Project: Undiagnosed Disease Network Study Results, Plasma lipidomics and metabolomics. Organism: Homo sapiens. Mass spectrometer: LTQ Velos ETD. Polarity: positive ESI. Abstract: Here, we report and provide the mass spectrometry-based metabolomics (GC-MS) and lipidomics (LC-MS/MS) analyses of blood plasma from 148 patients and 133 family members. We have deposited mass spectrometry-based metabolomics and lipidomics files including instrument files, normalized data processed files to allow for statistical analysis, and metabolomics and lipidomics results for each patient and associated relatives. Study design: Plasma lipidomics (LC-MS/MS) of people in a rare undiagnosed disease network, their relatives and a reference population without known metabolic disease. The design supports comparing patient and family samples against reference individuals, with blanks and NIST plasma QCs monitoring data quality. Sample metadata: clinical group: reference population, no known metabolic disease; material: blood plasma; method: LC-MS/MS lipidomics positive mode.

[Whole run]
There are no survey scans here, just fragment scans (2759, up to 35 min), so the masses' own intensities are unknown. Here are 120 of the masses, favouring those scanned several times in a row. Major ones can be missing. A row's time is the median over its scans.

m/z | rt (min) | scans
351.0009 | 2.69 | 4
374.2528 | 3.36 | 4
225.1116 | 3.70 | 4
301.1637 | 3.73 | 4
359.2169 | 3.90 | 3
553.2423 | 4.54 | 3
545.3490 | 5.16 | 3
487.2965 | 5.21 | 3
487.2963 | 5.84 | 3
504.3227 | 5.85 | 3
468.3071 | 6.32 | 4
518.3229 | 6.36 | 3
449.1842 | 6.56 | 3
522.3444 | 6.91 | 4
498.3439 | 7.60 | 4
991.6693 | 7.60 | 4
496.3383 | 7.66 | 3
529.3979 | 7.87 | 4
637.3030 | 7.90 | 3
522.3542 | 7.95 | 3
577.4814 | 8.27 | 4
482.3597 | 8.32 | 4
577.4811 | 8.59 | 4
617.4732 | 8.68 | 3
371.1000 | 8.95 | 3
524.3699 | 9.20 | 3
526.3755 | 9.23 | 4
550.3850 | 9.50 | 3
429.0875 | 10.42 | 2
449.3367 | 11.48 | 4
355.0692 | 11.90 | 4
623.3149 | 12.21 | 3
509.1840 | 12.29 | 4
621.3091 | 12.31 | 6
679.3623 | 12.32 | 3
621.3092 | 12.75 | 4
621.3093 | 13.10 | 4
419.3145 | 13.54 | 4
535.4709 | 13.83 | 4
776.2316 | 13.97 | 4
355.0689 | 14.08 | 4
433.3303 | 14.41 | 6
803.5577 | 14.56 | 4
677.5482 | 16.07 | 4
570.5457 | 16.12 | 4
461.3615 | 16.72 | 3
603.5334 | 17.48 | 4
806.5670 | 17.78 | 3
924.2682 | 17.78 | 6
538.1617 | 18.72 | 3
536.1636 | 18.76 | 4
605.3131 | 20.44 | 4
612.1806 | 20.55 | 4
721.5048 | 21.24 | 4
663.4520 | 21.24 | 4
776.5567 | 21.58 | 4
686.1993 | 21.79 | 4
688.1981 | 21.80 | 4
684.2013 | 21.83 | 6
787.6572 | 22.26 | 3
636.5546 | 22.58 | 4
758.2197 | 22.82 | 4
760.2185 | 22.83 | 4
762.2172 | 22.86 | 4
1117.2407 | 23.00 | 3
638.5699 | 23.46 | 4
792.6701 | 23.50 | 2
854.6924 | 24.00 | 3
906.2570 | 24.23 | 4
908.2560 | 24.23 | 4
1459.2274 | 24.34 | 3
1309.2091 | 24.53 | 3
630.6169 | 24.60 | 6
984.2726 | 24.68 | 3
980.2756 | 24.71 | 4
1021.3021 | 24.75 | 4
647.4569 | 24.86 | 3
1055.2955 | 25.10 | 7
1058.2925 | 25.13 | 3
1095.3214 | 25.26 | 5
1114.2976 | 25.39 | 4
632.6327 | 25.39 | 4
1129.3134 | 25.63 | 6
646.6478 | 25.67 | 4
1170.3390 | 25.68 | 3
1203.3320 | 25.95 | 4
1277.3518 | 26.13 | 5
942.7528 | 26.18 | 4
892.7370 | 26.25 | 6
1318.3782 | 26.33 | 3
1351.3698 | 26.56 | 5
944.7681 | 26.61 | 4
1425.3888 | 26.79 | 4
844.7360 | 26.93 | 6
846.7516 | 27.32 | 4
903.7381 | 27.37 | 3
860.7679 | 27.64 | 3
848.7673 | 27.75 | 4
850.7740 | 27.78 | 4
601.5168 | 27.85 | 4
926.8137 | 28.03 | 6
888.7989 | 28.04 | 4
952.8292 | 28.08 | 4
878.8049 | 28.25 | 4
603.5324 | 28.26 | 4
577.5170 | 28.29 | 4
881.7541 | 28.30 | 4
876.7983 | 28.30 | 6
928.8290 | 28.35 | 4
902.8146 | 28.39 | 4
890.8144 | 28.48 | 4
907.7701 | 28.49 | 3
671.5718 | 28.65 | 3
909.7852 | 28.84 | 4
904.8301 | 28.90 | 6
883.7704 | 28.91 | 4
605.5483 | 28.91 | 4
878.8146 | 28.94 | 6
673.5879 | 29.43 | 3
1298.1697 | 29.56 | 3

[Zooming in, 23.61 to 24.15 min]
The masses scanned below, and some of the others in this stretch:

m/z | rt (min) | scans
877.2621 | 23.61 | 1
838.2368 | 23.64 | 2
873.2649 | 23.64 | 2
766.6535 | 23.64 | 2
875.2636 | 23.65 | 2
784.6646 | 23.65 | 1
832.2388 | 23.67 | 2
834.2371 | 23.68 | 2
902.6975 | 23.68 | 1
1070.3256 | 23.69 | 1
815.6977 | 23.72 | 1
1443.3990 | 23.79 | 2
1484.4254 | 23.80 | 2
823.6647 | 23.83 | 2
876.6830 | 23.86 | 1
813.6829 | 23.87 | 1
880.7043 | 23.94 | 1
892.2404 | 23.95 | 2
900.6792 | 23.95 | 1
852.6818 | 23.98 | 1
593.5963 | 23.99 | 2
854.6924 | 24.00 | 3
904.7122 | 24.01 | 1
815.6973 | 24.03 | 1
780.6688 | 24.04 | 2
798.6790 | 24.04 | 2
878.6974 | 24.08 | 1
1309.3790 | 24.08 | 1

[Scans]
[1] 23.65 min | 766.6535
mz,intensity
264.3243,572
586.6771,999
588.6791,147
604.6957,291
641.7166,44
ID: Ion formula C46H88NO7+; adduct and structure open. A better scan would help confirm this. Some main peaks are unassigned, so the spectrum may be mixed.

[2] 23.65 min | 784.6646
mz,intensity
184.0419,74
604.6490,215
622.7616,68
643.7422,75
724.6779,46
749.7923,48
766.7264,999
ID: Best ion formula, uncertain: C46H90NO8+. A better scan would help confirm this. Some main peaks are unassigned, so the spectrum may be mixed.

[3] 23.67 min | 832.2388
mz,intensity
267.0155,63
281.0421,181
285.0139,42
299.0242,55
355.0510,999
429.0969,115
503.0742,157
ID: Reads as siloxane background ion. A better scan would help confirm this. Estimated probability 0.93.

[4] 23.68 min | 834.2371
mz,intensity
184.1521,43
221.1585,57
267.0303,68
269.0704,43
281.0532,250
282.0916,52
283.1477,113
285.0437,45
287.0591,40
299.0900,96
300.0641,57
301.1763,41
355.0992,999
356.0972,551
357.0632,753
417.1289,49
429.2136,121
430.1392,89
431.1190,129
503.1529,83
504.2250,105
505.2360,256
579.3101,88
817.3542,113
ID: Reads as siloxane background ion. A better scan would help confirm this. Estimated probability 0.93.

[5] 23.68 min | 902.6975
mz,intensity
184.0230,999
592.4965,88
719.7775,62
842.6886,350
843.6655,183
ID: Best ion formula, uncertain: C54H97NO7P+. A better scan would help confirm this.

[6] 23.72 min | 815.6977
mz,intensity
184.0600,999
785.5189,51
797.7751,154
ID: Ion formula C47H96N2O6P+; adduct and structure open. A better scan would help confirm this.

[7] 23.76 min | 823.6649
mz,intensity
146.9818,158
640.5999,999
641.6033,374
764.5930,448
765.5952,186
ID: Ion C46H93N2NaO6P+, likely [M+Na]+ of C46H93N2O6P; structure open. Estimated probability 0.89. Likely class: Sphingolipids.
Assigned peaks:
- 764.5930 C43H84NNaO6P+ loss of C3H9N
- 146.9818 C2H5NaO4P+

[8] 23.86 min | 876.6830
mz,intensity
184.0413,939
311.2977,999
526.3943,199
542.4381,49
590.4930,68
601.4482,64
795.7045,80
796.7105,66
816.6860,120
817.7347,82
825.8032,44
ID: Best ion formula, uncertain: C52H95NO7P+. A better scan would help confirm this. Some main peaks are unassigned, so the spectrum may be mixed.

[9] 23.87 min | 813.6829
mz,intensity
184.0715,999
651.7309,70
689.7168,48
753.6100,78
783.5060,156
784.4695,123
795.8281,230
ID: Ion formula C47H94N2O6P+; adduct and structure open.

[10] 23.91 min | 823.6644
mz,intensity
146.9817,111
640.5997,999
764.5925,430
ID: Ion C46H93N2NaO6P+, likely [M+Na]+ of C46H93N2O6P; structure open. Estimated probability 0.92. Likely class: Sphingolipids.
Assigned peaks:
- 764.5925 C43H84NNaO6P+ loss of C3H9N
- 146.9817 C2H5NaO4P+

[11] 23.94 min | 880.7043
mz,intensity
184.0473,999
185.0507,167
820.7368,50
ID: Best ion formula, uncertain: C52H97NO7P+. The selected precursor is its M+2 isotope peak.

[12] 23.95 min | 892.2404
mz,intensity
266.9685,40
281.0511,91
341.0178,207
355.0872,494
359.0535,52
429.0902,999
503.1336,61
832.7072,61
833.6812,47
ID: Reads as siloxane background ion. Estimated probability 0.95.

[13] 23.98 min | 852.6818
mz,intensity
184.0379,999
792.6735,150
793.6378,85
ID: Ion formula C50H95NO7P+; adduct and structure open. A better scan would help confirm this.

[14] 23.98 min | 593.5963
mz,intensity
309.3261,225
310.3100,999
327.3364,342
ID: [M+H]+ of C38H76N2O2; probably CCCCCCCCCCCCCCCCCC(=O)NCCNC(=O)CCCCCCCCCCCCCCCCC or a near isomer. Estimated probability 0.75. Likely class: Fatty Acyls.
Assigned peaks:
- 327.3364 C20H43N2O+
- 310.3100 C20H40NO+
- 309.3261 C20H41N2+

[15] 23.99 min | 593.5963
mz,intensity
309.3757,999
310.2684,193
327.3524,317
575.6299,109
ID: Ion formula C38H77N2O2+; adduct and structure open. A better scan would help confirm this. Some main peaks are unassigned, so the spectrum may be mixed.

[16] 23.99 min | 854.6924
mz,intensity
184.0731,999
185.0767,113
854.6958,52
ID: Ion C50H97NO7P+, likely [M+H]+ of C50H96NO7P; structure open. Estimated probability 0.80.
Assigned peaks:
- 854.6958 C50H97NO7P+ precursor
- 184.0731 C5H15NO4P+

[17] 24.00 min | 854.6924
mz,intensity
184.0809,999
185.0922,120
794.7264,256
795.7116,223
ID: Best ion formula, uncertain: C50H95NO7P+. The selected precursor is its M+2 isotope peak.

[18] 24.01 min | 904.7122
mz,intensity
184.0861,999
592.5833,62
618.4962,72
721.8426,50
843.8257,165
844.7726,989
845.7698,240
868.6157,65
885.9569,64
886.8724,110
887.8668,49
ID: Best ion formula, uncertain: C54H99NO7P+. A better scan would help confirm this.

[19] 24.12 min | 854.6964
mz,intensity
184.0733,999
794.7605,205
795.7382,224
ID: [M+H]+ of PC O-42:3, C50H96NO7P (rule-based lipid annotation).
Assigned peaks:
- 184.0733 C5H15NO4P+

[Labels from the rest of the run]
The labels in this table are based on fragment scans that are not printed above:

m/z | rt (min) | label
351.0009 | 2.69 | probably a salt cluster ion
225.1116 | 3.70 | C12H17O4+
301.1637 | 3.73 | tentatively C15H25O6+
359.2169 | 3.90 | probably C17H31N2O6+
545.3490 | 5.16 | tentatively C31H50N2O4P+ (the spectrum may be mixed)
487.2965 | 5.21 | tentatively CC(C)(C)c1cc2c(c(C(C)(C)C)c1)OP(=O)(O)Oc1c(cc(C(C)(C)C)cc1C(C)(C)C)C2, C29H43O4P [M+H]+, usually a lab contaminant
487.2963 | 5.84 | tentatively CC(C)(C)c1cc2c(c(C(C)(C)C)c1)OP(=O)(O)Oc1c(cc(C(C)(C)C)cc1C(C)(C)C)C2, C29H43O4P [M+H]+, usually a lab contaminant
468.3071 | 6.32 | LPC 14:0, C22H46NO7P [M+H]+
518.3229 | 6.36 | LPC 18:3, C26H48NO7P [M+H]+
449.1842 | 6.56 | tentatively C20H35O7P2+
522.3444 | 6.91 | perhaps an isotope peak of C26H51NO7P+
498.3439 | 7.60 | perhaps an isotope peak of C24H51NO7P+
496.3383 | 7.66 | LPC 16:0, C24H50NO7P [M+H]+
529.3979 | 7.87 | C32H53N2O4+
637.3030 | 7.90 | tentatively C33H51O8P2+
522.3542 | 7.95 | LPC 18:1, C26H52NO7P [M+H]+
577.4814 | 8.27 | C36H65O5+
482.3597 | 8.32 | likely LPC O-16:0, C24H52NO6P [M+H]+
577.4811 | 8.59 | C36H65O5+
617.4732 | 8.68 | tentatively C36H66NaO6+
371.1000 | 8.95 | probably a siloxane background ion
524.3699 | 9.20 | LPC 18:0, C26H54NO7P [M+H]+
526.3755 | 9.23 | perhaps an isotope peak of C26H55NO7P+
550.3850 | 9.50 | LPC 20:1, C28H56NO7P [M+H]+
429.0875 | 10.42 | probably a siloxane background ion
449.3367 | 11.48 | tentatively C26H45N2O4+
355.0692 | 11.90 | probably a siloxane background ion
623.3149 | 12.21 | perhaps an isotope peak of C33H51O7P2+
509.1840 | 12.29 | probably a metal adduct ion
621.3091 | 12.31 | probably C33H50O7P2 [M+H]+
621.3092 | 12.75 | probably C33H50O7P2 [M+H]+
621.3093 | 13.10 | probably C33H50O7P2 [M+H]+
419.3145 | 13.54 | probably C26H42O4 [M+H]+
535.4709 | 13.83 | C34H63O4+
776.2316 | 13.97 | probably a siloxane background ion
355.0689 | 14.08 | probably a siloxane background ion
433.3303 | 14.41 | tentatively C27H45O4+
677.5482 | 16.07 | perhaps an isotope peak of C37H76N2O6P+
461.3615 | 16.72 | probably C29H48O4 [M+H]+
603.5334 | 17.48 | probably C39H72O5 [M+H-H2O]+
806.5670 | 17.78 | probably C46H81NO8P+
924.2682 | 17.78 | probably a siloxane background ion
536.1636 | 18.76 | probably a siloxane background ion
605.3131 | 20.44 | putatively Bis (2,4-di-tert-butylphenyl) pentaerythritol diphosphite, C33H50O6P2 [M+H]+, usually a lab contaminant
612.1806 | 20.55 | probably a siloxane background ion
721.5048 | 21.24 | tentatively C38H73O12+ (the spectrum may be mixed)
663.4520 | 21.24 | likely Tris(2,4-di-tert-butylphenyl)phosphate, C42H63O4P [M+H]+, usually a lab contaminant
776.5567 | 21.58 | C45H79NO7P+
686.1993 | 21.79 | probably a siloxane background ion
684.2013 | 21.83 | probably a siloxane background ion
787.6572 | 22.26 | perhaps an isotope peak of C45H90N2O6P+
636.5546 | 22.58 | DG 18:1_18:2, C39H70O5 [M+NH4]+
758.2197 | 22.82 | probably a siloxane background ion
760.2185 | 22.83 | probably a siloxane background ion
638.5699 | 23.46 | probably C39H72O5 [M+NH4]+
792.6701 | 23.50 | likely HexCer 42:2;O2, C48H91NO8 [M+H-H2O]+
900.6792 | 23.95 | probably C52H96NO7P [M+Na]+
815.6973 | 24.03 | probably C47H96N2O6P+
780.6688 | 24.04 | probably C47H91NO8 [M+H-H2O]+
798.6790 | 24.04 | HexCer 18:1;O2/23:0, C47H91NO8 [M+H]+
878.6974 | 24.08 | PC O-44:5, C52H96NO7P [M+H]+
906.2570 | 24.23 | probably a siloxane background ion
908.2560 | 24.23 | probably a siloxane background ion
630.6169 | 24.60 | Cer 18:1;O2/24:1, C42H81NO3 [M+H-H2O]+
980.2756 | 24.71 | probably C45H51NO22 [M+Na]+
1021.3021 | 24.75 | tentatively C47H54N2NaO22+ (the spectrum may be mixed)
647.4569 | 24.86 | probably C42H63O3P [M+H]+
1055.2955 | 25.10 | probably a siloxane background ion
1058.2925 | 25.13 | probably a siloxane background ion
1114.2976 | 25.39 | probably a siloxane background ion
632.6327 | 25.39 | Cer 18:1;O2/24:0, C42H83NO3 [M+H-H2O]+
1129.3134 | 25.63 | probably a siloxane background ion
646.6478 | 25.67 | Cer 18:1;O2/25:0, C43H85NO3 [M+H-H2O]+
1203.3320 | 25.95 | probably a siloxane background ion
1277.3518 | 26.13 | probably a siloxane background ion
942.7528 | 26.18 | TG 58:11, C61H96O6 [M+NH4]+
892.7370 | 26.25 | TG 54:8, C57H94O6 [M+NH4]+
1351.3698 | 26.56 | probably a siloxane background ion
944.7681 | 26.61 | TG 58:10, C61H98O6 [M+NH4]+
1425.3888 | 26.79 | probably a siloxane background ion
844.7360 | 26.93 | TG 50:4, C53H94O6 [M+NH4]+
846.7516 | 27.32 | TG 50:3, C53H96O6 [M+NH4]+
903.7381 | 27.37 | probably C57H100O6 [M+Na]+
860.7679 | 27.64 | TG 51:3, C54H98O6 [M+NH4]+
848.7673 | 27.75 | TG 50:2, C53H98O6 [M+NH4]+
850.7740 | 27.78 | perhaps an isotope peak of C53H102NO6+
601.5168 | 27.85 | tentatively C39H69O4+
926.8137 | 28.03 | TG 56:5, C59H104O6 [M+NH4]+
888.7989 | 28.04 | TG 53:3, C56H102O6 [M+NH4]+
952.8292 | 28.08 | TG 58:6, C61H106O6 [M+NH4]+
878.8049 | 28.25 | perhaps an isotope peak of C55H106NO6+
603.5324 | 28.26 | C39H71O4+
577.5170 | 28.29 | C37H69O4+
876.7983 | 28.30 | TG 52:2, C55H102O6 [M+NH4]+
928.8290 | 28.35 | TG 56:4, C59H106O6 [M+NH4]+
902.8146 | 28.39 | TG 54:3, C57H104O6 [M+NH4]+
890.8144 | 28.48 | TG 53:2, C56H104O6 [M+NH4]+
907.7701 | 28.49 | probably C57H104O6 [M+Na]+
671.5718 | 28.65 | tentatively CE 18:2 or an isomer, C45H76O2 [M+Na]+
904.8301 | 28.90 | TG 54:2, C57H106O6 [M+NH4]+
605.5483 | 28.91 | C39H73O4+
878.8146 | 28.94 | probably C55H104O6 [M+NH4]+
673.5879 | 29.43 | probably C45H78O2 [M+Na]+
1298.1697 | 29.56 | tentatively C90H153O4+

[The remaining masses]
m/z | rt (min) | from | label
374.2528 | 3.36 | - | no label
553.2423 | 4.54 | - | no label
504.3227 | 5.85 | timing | probably [M+NH4]+ of the molecule that gives 487.2963 (C29H43O4P), usually a lab contaminant
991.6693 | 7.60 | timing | probably [2M+H]+ of the molecule that gives 496.3383 (LPC 16:0)
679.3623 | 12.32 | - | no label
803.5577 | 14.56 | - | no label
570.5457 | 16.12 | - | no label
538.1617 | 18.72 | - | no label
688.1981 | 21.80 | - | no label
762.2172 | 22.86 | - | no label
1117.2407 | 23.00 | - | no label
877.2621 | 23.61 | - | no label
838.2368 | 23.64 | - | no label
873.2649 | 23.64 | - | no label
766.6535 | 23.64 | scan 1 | probably C46H88NO7+ (the spectrum may be mixed)
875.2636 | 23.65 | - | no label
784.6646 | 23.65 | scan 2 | tentatively C46H90NO8+ (the spectrum may be mixed)
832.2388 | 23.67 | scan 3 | probably a siloxane background ion
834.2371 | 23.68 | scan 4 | probably a siloxane background ion
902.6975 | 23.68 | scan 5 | tentatively C54H97NO7P+
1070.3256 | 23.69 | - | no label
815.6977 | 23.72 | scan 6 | probably C47H96N2O6P+
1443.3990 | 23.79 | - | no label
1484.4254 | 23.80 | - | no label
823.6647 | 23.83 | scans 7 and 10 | probably C46H93N2O6P [M+Na]+
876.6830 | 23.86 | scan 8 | tentatively C52H95NO7P+ (the spectrum may be mixed)
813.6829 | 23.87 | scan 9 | probably C47H94N2O6P+
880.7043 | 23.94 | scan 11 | perhaps an isotope peak of C52H97NO7P+
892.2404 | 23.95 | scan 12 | probably a siloxane background ion
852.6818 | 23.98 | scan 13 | probably C50H95NO7P+
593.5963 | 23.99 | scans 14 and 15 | likely CCCCCCCCCCCCCCCCCC(=O)NCCNC(=O)CCCCCCCCCCCCCCCCC or an isomer, C38H76N2O2 [M+H]+, usually a lab contaminant
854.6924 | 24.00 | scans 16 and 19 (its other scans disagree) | PC O-42:3, C50H96NO7P [M+H]+
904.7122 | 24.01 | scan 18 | tentatively C54H99NO7P+
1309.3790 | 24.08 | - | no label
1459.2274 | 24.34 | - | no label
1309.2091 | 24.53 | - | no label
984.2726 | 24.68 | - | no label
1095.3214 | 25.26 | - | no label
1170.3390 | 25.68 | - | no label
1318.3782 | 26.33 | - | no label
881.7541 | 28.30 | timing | probably [M+Na]+ of the molecule that gives 876.7983 (TG 52:2)
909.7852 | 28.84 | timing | probably [M+Na]+ of the molecule that gives 904.8301 (TG 54:2)
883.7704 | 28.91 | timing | probably [M+Na]+ of the molecule that gives 878.8146 (C55H104O6)

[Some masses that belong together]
- At 5.84 min, 2 masses probably come from one molecule, tentatively CC(C)(C)c1cc2c(c(C(C)(C)C)c1)OP(=O)(O)Oc1c(cc(C(C)(C)C)cc1C(C)(C)C)C2 (C29H43O4P), usually a lab contaminant: 487.2963 [M+H]+ and 504.3227 [M+NH4]+.
- At 7.66 min, 2 masses probably come from one molecule, LPC 16:0 (C24H50NO7P): 496.3383 [M+H]+ and 991.6693 [2M+H]+.
- At 28.30 min, 2 masses probably come from one molecule, TG 52:2 (C55H102O6): 876.7983 [M+NH4]+ and 881.7541 [M+Na]+.
- At 28.90 min, 2 masses probably come from one molecule, TG 54:2 (C57H106O6): 904.8301 [M+NH4]+ and 909.7852 [M+Na]+.
- At 28.94 min, 2 masses probably come from one molecule, C55H104O6: 878.8146 [M+NH4]+ and 883.7704 [M+Na]+.